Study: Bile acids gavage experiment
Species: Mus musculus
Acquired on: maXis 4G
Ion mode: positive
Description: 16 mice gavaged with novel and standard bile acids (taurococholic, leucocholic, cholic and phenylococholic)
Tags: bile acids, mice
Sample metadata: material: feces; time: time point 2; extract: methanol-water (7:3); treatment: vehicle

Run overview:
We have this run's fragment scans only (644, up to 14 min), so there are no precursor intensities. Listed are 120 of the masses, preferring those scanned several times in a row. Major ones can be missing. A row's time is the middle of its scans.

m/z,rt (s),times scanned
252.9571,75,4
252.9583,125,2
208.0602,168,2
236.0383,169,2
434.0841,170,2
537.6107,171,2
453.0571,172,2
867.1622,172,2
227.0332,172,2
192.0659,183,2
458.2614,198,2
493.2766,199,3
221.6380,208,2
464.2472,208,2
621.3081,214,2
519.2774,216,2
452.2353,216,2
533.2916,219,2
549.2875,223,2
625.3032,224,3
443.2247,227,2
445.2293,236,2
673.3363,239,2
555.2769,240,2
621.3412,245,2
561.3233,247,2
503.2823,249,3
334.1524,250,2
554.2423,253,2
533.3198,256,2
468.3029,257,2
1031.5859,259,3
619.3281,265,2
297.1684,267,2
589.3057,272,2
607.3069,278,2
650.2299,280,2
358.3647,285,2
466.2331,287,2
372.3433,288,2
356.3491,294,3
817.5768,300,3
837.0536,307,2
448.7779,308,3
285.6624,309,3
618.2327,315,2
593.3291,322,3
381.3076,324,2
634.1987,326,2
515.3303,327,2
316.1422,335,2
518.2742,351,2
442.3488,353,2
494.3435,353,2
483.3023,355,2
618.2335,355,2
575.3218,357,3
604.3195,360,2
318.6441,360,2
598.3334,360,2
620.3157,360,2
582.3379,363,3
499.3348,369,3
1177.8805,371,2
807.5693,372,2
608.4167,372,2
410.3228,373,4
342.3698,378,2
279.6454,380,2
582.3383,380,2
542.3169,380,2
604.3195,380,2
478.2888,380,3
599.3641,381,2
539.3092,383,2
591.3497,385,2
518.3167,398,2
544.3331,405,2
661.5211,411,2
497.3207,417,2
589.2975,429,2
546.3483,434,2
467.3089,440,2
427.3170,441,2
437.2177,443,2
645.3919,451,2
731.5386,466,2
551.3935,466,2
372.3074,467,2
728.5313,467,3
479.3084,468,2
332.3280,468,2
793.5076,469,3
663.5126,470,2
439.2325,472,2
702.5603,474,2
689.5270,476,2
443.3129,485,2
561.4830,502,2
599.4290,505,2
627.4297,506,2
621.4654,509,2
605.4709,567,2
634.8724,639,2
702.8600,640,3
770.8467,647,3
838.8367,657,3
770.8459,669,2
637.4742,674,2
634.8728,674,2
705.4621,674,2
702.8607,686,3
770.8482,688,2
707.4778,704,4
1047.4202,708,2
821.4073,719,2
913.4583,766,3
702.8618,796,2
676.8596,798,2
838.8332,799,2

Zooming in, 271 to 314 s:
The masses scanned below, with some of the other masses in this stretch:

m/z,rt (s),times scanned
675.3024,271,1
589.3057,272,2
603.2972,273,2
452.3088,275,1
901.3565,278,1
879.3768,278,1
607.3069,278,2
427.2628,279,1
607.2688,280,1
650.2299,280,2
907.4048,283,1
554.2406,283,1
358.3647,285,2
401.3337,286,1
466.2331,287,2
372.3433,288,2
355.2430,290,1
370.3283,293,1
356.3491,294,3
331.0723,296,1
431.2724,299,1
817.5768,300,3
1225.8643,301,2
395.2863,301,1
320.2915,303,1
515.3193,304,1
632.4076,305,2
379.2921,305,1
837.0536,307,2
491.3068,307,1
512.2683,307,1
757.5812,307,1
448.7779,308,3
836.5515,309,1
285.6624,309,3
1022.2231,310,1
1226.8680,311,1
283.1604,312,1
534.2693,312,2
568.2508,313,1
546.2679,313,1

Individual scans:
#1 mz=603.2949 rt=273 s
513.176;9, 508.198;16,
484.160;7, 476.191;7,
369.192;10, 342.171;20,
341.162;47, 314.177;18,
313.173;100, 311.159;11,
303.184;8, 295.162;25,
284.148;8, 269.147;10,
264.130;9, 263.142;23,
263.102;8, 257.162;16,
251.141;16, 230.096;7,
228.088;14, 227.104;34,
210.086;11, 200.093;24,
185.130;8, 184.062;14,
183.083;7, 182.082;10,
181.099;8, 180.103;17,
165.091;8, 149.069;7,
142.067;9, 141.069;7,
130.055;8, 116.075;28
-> Likely formula C30H42N4O9 ([M+H]+, ion C30H43N4O9+). This scan alone may not settle the call.
Fragment ions: 141.069 C11H9+; 165.091 C10H13O2+; 180.103 C10H14NO2+; 182.082 C9H12NO3+; 184.062 C11H8N2O+•; 185.130 C9H17N2O2+; 200.093 C9H14NO4+; 210.086 C9H12N3O3+; 227.104 C10H15N2O4+; 228.088 C10H14NO5+; 230.096 C17H12N+; 251.141 C13H19N2O3+; 257.162 C11H21N4O3+; 263.102 C13H15N2O4+; 269.147 C8H21N4O6+; 295.162 C10H23N4O6+; 342.171 C20H24NO4+; 476.191 C24H30NO9+

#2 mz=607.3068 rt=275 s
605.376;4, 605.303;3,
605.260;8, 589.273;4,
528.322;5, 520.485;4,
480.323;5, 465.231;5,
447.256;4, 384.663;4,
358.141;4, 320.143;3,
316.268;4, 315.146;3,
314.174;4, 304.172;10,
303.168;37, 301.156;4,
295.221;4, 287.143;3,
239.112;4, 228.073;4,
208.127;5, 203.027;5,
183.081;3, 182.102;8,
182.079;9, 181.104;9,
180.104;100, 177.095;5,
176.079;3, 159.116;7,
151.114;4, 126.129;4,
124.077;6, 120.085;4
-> Best ion formula, uncertain: C33H43N4O7+. This scan alone may not settle the call. Much of the strong signal is not assigned to this ion.

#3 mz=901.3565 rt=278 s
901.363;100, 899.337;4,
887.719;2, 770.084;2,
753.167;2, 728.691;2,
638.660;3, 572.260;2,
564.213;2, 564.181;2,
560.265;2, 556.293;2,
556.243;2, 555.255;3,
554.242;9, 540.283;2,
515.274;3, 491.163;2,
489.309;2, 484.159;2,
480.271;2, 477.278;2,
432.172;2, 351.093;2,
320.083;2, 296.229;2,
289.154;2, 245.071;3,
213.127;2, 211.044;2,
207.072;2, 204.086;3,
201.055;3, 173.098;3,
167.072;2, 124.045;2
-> Best ion formula, uncertain: C48H54N4NaO12+. This ion alone may not settle the call.
Fragment ions: 201.055 C12H9O3+; 901.363 precursor

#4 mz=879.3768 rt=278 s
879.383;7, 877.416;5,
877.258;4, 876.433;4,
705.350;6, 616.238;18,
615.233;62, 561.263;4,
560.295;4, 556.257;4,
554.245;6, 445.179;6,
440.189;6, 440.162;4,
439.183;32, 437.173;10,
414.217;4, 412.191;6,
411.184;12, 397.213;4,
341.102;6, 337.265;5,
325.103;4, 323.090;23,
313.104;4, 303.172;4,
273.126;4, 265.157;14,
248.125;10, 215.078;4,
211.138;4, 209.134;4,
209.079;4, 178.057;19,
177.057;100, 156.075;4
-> Best ion formula, uncertain: C48H55N4O12+.
Fragment ions: 177.057 C13H7N+•; 209.134 C16H17+; 248.125 C9H18N3O5+; 265.157 C14H21N2O3+; 303.172 C17H23N2O3+; 337.265 C23H33N2+; 554.245 C36H32N3O3+; 879.383 precursor

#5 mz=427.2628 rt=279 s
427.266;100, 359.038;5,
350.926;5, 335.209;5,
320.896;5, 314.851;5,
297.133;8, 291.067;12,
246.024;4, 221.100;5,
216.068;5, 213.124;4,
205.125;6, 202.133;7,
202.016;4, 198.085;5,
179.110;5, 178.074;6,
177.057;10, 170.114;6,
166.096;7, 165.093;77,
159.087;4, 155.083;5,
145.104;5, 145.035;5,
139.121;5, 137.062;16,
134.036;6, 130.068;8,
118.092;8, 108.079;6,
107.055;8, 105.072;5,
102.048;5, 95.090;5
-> Best ion formula, uncertain: C21H40NaO7+. This ion alone may not settle the call. Much of the strong signal is not assigned to this ion.

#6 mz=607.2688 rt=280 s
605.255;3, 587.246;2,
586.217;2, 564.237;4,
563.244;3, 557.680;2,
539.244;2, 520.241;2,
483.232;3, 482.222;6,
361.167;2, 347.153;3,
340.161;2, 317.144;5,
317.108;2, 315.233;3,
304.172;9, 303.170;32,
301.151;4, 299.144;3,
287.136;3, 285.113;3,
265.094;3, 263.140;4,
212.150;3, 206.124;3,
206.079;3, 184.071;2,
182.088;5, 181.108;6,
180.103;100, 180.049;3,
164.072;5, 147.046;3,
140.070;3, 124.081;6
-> Best ion formula, uncertain: C30H40N4NaO8+. This ion alone may not settle the call.
Fragment ions: 164.072 C9H10NO2+; 180.103 C10H14NO2+; 482.222 C27H32NO7+; 564.237 C28H35N3NaO8+ loss of C2H5N

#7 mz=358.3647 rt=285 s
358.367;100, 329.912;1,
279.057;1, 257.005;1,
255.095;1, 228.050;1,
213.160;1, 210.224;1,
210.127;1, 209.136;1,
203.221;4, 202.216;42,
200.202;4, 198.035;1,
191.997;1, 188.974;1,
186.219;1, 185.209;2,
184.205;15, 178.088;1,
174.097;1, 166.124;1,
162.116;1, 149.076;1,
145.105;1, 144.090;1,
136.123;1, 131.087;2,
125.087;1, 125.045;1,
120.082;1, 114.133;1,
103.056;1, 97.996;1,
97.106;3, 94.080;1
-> Best ion formula, uncertain: C22H48NO2+. This scan alone may not settle the call.
Fragment ions: 200.202 C12H26NO+; 202.216 C12H28NO+; 358.367 precursor

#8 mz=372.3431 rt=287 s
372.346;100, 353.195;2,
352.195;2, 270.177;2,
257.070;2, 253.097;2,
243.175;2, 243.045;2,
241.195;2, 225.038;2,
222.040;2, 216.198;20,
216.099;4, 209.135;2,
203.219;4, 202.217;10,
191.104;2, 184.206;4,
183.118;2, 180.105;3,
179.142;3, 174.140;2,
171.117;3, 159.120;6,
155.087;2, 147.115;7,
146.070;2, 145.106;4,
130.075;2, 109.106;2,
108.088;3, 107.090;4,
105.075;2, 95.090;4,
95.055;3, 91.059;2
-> Best ion formula, uncertain: C22H46NO3+. This scan alone may not settle the call.

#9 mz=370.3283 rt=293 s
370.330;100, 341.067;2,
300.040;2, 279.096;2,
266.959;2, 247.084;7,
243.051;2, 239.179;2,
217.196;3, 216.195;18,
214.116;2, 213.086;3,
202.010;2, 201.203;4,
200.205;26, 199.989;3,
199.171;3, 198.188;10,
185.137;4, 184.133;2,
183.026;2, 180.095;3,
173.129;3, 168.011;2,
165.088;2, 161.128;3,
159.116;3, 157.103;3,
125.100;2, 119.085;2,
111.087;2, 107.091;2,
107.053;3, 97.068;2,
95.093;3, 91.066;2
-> Best ion formula, uncertain: C22H44NO3+. This scan alone may not settle the call.

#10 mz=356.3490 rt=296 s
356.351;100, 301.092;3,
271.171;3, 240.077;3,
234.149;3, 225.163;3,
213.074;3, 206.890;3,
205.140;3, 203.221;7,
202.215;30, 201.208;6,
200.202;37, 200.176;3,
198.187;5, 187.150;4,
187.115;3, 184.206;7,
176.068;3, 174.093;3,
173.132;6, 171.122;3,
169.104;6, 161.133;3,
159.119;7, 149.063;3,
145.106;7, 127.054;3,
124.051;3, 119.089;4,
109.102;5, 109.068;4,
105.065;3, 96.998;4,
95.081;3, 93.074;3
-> Best ion formula, uncertain: C22H46NO2+. This scan alone may not settle the call.

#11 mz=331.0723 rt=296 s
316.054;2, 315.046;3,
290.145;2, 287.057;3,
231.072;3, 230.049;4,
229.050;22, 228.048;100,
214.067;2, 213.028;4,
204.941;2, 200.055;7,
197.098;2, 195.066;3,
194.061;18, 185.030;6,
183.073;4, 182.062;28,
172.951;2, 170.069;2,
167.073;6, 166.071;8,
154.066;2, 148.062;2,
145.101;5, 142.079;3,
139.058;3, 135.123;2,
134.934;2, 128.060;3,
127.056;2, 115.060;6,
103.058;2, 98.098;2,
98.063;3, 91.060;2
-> Best ion formula, uncertain: C16H15N2O4S+.
Fragment ions: 194.061 C13H8NO+; 228.048 C13H10NOS+

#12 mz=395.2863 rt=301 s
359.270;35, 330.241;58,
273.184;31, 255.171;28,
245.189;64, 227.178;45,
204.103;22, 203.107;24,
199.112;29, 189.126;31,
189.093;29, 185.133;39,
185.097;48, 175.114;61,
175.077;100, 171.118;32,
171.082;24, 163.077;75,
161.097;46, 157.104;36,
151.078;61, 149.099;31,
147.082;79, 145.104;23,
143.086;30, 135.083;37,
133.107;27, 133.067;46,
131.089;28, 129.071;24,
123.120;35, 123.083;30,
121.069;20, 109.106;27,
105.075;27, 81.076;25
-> Mass differences fit 2 H2O to 359.270. By mass alone: 171.118 C13H15+, 143.086 C11H11+. Formula: undetermined. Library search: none.

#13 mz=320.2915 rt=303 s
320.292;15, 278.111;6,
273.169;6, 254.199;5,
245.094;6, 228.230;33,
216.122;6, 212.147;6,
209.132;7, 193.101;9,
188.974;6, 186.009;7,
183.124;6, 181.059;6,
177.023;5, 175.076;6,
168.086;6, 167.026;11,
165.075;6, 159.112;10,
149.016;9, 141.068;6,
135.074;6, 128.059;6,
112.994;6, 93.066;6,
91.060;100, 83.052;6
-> Best ion formula, uncertain: C21H38NO+. This scan alone may not settle the call. Much of the strong signal is not assigned to this ion.

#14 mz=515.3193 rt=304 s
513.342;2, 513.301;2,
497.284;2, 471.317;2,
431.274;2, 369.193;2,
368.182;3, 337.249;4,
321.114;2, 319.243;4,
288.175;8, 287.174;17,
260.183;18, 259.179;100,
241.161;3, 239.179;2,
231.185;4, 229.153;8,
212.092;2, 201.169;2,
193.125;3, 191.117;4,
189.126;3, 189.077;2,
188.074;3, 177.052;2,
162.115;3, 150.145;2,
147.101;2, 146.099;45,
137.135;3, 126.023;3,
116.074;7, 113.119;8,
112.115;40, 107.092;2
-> Likely formula C28H42N4O5 ([M+H]+, ion C28H43N4O5+). Likely class: Carboxylic acids and derivatives.
Fragment ions: 231.185 C15H23N2+; 259.179 C16H23N2O+; 319.243 C24H31+; 337.249 C19H33N2O3+

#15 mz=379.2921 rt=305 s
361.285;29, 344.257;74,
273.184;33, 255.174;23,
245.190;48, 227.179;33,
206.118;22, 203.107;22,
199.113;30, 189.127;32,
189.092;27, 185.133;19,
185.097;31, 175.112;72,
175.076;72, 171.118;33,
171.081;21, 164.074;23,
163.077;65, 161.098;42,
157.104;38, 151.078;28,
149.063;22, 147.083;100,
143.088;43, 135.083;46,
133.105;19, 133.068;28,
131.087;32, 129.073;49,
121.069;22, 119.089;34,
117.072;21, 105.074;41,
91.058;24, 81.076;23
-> Mass differences fit H2O to 361.285, H2O + NH3 to 344.257. By mass alone: 171.118 C13H15+. Formula: undetermined. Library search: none.

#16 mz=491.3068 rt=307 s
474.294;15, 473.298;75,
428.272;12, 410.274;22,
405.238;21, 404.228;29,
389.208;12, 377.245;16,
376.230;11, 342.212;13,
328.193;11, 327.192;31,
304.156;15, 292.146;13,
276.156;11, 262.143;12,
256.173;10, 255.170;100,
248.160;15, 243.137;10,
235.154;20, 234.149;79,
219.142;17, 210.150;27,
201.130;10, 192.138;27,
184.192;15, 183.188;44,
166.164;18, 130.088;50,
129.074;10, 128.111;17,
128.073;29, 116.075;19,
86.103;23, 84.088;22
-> Likely formula C27H42N2O6 ([M+H]+, ion C27H43N2O6+).
Fragment ions: 192.138 C12H18NO+; 210.150 C12H20NO2+; 234.149 C14H20NO2+; 243.137 C16H19O2+; 255.170 C13H23N2O3+; 262.143 C15H20NO3+; 304.156 C17H22NO4+; 327.192 C16H27N2O5+; 376.230 C25H30NO2+; 377.245 C21H33N2O4+; 389.208 C21H29N2O5+; 404.228 C22H32N2O5+•; 405.238 C22H33N2O5+ loss of C5H10O; 473.298 C27H41N2O5+ loss of H2O

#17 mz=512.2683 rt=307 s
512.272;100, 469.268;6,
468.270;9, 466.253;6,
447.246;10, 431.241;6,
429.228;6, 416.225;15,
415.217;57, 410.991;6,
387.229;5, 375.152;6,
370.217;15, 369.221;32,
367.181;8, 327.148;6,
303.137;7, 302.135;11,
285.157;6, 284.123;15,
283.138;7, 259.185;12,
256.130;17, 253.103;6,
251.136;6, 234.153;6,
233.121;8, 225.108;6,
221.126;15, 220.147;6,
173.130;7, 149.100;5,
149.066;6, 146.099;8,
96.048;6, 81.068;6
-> Likely formula C26H39N3O6 ([M+Na]+, ion C26H39N3NaO6+). This scan alone may not settle the call.
Fragment ions: 220.147 C14H20O2+•; 221.126 C10H18N2NaO2+; 233.121 C17H15N+•; 251.136 C11H20N2NaO3+; 253.103 C20H13+; 285.157 C15H22N2NaO2+; 375.152 C17H24N2NaO6+; 447.246 C22H36N2NaO6+ loss of C4H3N; 469.268 C25H38N2NaO5+ loss of HNCO; 512.272 precursor

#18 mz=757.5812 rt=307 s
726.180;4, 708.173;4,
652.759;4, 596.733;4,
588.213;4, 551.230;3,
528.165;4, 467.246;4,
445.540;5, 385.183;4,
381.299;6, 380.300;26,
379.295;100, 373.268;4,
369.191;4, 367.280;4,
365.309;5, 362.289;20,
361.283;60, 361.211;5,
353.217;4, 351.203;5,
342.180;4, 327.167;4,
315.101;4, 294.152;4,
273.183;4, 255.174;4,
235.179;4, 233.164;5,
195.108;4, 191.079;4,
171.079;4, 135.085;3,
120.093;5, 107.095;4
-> Possibly a dimer of the ion at 379.295. Tentative formulas, best first: C42H82N2O7P+, score 0.22. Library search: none.

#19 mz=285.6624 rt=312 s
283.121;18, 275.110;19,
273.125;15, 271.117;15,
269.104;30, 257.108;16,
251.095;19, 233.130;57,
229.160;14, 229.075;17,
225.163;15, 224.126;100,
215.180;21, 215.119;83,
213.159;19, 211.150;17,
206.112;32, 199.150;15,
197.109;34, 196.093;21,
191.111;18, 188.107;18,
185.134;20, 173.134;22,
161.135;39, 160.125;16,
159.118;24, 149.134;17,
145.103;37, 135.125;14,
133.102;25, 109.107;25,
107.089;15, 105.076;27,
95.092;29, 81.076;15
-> Formula: undetermined. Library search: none.

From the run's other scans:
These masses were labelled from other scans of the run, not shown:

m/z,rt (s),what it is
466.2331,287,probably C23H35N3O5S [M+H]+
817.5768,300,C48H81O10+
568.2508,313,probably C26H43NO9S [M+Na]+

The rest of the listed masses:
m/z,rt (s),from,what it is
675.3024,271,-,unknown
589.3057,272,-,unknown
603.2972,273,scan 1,probably C30H42N4O9 [M+H]+
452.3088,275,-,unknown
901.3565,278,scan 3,tentatively C48H54N4NaO12+
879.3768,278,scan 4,tentatively C48H55N4O12+
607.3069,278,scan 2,tentatively C33H43N4O7+ (the spectrum may be mixed)
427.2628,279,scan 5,tentatively C21H40NaO7+ (the spectrum may be mixed)
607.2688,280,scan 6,tentatively C30H40N4NaO8+
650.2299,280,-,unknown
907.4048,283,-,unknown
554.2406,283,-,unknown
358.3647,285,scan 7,tentatively C22H48NO2+
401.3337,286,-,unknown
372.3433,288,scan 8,tentatively C22H46NO3+
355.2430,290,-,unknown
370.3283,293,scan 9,tentatively C22H44NO3+
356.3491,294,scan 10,tentatively C22H46NO2+
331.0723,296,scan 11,tentatively C16H15N2O4S+
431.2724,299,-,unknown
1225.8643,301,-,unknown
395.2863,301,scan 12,unknown
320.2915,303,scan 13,tentatively C21H38NO+ (the spectrum may be mixed)
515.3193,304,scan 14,probably C28H42N4O5 [M+H]+
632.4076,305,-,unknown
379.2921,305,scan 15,unknown
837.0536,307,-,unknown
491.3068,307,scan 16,probably C27H42N2O6 [M+H]+
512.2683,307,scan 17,probably C26H39N3O6 [M+Na]+
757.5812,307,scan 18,unknown
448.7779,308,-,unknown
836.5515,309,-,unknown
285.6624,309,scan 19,unknown
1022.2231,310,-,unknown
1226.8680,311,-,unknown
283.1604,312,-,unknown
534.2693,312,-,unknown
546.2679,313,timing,probably [M+H]+ of the molecule that gives 568.2508 (C26H43NO9S)

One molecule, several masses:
- At 313 s, 2 masses probably come from one molecule, C26H43NO9S: 568.2508 [M+Na]+ and 546.2679 [M+H]+.